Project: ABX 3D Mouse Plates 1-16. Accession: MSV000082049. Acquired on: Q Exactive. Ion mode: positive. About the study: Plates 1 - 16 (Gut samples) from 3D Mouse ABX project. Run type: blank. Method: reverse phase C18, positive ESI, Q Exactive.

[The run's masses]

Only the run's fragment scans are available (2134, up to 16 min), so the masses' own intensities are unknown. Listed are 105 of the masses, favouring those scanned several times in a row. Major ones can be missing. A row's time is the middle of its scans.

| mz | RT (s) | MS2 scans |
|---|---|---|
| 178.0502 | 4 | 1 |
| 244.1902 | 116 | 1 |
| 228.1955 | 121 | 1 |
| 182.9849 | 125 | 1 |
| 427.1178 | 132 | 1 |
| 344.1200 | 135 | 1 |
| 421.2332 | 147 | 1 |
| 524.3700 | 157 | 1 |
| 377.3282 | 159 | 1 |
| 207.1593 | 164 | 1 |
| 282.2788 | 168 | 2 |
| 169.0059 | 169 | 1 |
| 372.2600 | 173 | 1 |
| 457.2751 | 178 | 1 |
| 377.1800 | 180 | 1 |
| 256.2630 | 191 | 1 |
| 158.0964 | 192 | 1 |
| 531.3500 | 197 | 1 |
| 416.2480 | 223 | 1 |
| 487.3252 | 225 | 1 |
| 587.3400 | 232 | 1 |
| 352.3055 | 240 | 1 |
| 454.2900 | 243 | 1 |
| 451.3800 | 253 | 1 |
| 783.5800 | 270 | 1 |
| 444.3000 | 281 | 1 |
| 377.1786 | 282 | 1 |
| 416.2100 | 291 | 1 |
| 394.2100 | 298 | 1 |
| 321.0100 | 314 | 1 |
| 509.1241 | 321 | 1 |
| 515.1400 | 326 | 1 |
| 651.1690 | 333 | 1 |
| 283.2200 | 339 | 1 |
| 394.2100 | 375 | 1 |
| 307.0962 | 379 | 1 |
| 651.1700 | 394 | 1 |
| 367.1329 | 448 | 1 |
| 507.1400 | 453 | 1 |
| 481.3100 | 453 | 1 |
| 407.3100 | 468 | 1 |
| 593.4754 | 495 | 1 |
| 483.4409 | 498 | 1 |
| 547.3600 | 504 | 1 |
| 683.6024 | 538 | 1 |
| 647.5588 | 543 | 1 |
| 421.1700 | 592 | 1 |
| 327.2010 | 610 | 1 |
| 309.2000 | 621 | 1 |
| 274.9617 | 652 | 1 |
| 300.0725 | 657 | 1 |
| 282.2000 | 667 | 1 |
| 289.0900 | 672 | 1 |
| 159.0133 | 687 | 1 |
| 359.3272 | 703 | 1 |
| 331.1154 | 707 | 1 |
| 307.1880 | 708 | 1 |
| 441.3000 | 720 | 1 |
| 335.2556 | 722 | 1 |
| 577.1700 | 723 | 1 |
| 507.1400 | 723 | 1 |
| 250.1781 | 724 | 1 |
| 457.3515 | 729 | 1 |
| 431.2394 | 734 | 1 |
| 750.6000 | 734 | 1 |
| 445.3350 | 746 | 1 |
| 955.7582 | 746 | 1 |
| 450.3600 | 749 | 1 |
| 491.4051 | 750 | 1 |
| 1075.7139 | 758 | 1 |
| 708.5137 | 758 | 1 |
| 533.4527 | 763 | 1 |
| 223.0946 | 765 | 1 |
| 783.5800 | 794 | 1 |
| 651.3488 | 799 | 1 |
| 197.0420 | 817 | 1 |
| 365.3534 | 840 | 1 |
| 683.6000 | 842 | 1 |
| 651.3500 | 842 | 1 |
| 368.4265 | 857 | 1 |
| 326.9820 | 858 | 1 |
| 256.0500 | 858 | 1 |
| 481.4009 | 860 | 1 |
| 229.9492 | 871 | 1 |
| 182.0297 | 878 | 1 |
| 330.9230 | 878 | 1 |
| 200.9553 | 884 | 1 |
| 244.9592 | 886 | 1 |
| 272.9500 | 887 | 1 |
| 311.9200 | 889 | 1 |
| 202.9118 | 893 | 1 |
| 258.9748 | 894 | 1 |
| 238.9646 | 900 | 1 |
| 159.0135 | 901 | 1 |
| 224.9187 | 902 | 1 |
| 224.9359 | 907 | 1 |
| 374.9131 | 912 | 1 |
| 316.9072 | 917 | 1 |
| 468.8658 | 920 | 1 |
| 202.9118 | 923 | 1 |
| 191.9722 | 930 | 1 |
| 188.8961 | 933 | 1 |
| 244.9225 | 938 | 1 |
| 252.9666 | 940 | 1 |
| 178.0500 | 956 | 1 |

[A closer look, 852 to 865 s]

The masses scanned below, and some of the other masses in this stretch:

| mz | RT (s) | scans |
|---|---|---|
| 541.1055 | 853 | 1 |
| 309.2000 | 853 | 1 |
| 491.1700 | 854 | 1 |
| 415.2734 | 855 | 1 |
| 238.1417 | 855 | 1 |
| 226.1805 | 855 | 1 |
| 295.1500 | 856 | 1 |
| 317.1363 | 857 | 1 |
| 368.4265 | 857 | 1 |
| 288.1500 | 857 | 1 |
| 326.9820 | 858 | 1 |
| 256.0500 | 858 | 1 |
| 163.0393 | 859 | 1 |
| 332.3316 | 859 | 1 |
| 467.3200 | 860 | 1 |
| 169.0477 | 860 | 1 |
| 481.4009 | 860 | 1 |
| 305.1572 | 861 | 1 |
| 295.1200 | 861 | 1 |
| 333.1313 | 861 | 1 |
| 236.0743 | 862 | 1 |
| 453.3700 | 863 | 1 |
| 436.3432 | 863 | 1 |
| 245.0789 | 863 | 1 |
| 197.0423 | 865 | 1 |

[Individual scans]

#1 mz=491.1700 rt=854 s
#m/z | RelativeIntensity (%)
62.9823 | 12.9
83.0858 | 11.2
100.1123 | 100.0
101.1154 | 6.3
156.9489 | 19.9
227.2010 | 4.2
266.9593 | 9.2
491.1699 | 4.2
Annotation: By mass alone: 100.1123 C6H14N+, 83.0858 C6H11+.

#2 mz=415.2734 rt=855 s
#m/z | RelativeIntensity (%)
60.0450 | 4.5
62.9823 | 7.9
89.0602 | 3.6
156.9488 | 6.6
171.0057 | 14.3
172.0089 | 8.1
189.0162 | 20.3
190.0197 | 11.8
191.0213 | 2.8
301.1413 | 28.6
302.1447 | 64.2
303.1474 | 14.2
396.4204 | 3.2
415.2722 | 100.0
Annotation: By mass alone: 89.0602 C4H9O2+, 60.0450 C2H6NO+.

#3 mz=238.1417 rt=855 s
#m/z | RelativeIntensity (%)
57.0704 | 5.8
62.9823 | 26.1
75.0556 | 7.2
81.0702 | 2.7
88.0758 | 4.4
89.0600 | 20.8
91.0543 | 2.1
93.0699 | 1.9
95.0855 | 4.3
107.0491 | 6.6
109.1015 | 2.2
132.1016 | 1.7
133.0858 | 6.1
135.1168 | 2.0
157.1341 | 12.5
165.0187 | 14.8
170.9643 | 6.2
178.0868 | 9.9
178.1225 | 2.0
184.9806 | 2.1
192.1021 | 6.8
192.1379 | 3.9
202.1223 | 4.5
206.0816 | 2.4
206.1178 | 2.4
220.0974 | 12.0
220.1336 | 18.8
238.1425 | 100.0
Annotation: By mass alone: 157.1341 C8H17N2O+, 109.1015 C8H13+, 95.0855 C7H11+, 89.0600 C4H9O2+, 88.0758 C4H10NO+, 81.0702 C6H9+, 75.0556 C2H7N2O+, 57.0704 C4H9+. Possible markers: 89.0600 (polyethylene glycol unit).

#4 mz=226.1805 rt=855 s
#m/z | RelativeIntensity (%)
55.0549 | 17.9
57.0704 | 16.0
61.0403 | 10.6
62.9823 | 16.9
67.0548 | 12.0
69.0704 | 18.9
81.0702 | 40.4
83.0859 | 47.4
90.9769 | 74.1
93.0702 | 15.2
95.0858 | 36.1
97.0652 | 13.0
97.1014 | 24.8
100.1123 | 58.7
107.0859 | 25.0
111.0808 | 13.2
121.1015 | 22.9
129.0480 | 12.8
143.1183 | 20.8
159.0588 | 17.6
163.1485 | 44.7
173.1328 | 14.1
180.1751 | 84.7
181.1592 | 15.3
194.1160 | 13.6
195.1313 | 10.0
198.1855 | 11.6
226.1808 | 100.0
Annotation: Composition C13H24NO2+; not identified further.
Fragment ions: m/z 55.0549 C4H7+ | m/z 57.0704 C4H9+ | m/z 67.0548 C5H7+ | m/z 69.0704 C5H9+ | m/z 81.0702 C6H9+ | m/z 83.0859 C6H11+ | m/z 93.0702 C7H9+ | m/z 95.0858 C7H11+ | m/z 97.0652 C6H9O+ | m/z 97.1014 C7H13+ | m/z 100.1123 C6H14N+ | m/z 107.0859 C8H11+ | m/z 111.0808 C7H11O+ | m/z 121.1015 C9H13+ | m/z 163.1485 C12H19+ | m/z 173.1328 C13H17+ | m/z 180.1751 C12H22N+ | m/z 181.1592 C12H21O+ | m/z 198.1855 C12H24NO+ | m/z 226.1808 C13H24NO2+ precursor

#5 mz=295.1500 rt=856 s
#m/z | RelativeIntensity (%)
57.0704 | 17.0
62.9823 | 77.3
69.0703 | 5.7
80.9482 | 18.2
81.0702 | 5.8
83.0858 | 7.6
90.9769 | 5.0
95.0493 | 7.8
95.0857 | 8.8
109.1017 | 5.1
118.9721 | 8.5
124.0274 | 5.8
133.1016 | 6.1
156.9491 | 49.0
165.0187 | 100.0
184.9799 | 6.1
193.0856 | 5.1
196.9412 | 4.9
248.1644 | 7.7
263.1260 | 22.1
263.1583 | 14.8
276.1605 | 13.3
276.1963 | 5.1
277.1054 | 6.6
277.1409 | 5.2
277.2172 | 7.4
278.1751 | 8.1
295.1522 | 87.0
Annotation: By mass alone: 133.1016 C10H13+, 95.0857 C7H11+, 83.0858 C6H11+, 81.0702 C6H9+, 69.0703 C5H9+, 57.0704 C4H9+.

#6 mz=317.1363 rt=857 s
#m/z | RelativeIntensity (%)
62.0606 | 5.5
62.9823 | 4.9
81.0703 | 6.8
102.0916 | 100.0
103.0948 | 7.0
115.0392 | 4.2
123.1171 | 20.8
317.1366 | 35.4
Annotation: By mass alone: 123.1171 C9H15+, 81.0703 C6H9+, 62.0606 C2H8NO+.

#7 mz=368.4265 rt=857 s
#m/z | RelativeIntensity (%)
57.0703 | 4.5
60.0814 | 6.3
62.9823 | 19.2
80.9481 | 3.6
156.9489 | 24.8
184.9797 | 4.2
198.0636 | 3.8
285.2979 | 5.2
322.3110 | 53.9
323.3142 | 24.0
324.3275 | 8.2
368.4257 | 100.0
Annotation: Ion formula probably C25H54N+. The call may need more than this one scan.

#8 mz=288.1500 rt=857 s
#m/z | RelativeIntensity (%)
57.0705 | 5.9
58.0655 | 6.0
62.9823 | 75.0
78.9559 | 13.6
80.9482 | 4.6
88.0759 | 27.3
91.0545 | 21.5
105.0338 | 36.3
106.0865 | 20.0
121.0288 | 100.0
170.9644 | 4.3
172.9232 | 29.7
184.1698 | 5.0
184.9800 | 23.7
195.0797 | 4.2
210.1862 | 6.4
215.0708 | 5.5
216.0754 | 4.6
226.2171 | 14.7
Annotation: By mass alone: 91.0545 C7H7+, 88.0759 C4H10NO+, 58.0655 C3H8N+, 57.0705 C4H9+. Possible markers: 91.0545 (benzyl or tropylium).

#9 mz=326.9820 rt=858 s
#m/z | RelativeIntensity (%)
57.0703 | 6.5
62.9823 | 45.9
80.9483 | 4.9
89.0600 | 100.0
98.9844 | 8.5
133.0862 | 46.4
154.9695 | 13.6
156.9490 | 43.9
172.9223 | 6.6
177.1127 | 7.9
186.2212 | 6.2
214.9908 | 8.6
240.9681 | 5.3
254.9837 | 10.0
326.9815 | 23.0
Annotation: By mass alone: 89.0600 C4H9O2+, 57.0703 C4H9+. Possible markers: 89.0600 (polyethylene glycol unit).

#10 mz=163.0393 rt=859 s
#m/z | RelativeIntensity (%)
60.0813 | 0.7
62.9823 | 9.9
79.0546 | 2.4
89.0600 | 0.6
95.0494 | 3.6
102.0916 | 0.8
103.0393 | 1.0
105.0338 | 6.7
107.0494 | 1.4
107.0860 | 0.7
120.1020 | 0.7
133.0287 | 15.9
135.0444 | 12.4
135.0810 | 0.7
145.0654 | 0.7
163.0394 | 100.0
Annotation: Composition C9H7O3+; not identified further.
Fragment ions: m/z 79.0546 C6H7+ | m/z 105.0338 C7H5O+ | m/z 107.0494 C7H7O+ | m/z 133.0287 C8H5O2+ | m/z 135.0444 C8H7O2+ | m/z 163.0394 C9H7O3+ precursor

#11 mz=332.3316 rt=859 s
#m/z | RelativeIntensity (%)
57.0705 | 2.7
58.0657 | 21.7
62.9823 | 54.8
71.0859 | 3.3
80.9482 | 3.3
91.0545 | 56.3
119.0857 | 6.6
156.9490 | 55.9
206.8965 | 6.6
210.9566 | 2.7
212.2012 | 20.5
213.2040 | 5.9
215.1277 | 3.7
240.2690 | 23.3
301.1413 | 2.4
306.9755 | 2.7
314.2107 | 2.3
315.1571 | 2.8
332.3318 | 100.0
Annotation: [M]+ of C23H42N; a weak lead is Benzyl-dimethyl-tetradecylammonium, CCCCCCCCCCCCCC[N+](C)(C)Cc1ccccc1 or something close to it.

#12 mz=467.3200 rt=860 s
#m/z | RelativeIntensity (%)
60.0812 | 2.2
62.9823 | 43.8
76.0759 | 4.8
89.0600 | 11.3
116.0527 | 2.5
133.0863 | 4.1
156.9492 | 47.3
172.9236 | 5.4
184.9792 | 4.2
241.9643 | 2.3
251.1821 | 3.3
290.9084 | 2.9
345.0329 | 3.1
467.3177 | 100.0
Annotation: By mass alone: 89.0600 C4H9O2+, 76.0759 C3H10NO+. Possible markers: 89.0600 (polyethylene glycol unit).

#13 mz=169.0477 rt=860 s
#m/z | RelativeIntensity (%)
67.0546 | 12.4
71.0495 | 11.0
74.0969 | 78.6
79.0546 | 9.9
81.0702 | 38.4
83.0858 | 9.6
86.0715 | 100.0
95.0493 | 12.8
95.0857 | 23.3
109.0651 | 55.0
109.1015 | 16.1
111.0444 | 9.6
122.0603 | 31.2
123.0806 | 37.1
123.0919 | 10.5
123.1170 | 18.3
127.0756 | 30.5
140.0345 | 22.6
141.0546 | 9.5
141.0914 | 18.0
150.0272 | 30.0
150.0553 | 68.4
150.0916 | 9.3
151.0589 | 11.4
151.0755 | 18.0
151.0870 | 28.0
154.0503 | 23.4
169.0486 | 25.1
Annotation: Ion formula probably C6H10NaO4+. The call may need more than this one scan.

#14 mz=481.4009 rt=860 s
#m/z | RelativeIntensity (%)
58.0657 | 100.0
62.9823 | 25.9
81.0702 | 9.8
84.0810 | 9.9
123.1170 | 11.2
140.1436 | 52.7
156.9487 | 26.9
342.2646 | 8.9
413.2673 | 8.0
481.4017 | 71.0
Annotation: C28H53N2O4+; most likely C28H52N2O4 as [M+H]+. No structure assigned. Likely class: Fatty Acyls.
Fragment ions: m/z 58.0657 C3H8N+ | m/z 81.0702 C6H9+ | m/z 84.0810 C5H10N+ | m/z 123.1170 C9H15+ | m/z 140.1436 C9H18N+ | m/z 342.2646 C19H36NO4+ | m/z 481.4017 C28H53N2O4+ precursor

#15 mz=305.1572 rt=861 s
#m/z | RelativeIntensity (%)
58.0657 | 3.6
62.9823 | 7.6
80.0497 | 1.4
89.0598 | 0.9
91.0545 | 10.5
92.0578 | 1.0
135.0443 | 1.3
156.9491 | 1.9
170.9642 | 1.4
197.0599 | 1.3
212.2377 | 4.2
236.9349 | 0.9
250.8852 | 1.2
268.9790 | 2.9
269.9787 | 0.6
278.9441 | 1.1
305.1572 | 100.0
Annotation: By mass alone: 91.0545 C7H7+, 89.0598 C4H9O2+, 80.0497 C5H6N+, 58.0657 C3H8N+. Possible markers: 91.0545 (benzyl or tropylium).

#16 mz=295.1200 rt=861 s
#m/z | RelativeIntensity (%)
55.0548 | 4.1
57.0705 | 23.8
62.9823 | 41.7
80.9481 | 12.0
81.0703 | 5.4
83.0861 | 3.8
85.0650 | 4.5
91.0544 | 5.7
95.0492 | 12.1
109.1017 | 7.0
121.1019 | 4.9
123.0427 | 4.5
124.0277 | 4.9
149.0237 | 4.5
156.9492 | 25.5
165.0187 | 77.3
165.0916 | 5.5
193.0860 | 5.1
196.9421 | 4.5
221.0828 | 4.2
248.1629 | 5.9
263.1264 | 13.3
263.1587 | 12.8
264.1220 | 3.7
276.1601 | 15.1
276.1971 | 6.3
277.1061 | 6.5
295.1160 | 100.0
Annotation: By mass alone: 121.1019 C9H13+, 109.1017 C8H13+, 91.0544 C7H7+, 81.0703 C6H9+, 57.0705 C4H9+, 55.0548 C4H7+.

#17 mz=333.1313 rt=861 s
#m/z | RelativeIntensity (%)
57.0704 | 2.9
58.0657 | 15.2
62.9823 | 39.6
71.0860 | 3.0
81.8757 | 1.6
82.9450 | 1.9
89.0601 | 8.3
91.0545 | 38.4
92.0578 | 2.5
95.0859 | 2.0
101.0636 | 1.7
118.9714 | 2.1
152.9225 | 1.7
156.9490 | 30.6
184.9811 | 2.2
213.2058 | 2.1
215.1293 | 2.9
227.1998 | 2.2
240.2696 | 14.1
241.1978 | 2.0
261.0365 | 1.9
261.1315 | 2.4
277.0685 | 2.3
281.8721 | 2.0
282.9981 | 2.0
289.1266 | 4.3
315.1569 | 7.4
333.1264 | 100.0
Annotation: By mass alone: 91.0545 C7H7+, 89.0601 C4H9O2+, 71.0860 C5H11+, 58.0657 C3H8N+, 57.0704 C4H9+. Possible markers: 91.0545 (benzyl or tropylium), 89.0601 (polyethylene glycol unit).

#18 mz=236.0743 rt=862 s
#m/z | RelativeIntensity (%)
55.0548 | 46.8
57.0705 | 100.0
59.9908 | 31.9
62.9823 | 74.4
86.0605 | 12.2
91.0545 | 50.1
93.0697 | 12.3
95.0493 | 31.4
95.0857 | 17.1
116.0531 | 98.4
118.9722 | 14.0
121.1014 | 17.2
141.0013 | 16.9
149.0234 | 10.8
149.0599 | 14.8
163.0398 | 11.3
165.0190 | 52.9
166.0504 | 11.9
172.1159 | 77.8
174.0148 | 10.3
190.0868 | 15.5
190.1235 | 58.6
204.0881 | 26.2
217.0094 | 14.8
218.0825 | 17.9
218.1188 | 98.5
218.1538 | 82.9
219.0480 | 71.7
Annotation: Ion formula probably C12H14NO2S+.

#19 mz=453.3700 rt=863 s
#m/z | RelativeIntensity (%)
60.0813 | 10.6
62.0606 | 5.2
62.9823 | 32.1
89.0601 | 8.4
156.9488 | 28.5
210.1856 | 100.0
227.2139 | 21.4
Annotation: Ion formula probably C26H49N2O4+. Another ion of the same compound would help confirm this.
Fragment ions: m/z 60.0813 C3H10N+ | m/z 62.0606 C2H8NO+ | m/z 210.1856 C13H24NO+

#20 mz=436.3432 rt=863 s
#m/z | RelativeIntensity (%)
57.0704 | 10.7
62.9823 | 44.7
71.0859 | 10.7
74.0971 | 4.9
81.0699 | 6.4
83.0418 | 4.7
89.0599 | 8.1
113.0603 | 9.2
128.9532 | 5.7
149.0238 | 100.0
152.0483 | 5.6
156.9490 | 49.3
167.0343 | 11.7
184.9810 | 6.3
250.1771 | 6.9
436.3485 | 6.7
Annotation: Ion formula probably C26H46NO4+.
Structure candidates for C26H42O4 [M+NH4]+, most likely first: Dinonyl phthalate, CCCCCCCCCOC(=O)c1ccccc1C(=O)OCCCCCCCCC (0.17) | Octyl decyl phthalate, CCCCCCCCCCOC(=O)c1ccccc1C(=O)OCCCCCCCC (0.07) | 2-octadecoxycarbonylbenzoic acid, CCCCCCCCCCCCCCCCCCOC(=O)c1ccccc1C(=O)O (0.05) | 2-(11-methylheptadecoxycarbonyl)benzoic acid, CCCCCCC(C)CCCCCCCCCCOC(=O)c1ccccc1C(=O)O (0.03) | none of these (0.68)
Fragment ions: m/z 57.0704 C4H9+ | m/z 71.0859 C5H11+ | m/z 81.0699 C6H9+ | m/z 113.0603 C6H9O2+ | m/z 149.0238 C8H5O3+ | m/z 167.0343 C8H7O4+

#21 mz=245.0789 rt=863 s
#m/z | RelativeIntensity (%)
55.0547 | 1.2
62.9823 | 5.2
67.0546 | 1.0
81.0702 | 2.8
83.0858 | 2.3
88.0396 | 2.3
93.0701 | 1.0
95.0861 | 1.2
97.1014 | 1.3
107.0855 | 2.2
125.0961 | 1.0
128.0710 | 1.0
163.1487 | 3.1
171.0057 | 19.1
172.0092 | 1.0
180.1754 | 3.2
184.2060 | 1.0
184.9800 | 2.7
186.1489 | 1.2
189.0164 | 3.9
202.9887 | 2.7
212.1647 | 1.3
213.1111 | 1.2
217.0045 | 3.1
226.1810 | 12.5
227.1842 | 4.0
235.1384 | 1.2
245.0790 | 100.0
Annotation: [M+Na]+ of C12H14O4; a weak lead is Monobutyl phthalate, CCCCOC(=O)c1ccccc1C(=O)O or something close to it.

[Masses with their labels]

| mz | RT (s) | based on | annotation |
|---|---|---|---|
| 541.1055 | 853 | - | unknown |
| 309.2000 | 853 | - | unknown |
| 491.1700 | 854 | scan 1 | unknown |
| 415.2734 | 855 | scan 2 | unknown |
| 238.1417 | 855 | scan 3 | unknown |
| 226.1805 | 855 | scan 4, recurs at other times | C13H24NO2+ (perhaps background, or a peak's tail) |
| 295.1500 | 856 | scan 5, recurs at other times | unknown (perhaps background, or a peak's tail) |
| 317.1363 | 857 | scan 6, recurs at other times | unknown (perhaps background, or a peak's tail) |
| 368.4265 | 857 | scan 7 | tentatively C25H54N+ |
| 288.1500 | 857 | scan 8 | unknown |
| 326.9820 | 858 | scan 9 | unknown |
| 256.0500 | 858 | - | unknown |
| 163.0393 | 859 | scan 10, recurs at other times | C9H7O3+ (perhaps background, or a peak's tail) |
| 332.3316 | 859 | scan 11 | tentatively Benzyl-dimethyl-tetradecylammonium or an isomer, C23H42N [M]+, usually a lab contaminant |
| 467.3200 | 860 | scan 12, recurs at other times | unknown (perhaps background, or a peak's tail) |
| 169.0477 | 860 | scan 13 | tentatively C6H10NaO4+ |
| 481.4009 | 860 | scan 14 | probably C28H52N2O4 [M+H]+ |
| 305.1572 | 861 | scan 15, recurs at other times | unknown (perhaps background, or a peak's tail) |
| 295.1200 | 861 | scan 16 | unknown |
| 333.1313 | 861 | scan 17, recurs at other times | unknown (perhaps background, or a peak's tail) |
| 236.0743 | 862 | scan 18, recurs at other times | tentatively C12H14NO2S+ (perhaps background, or a peak's tail) |
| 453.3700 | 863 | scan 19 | tentatively C26H49N2O4+ |
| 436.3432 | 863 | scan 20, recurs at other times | tentatively C26H46NO4+ (perhaps background, or a peak's tail) |
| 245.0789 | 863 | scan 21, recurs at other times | tentatively Monobutyl phthalate or an isomer, C12H14O4 [M+Na]+, usually a lab contaminant (perhaps background, or a peak's tail) |
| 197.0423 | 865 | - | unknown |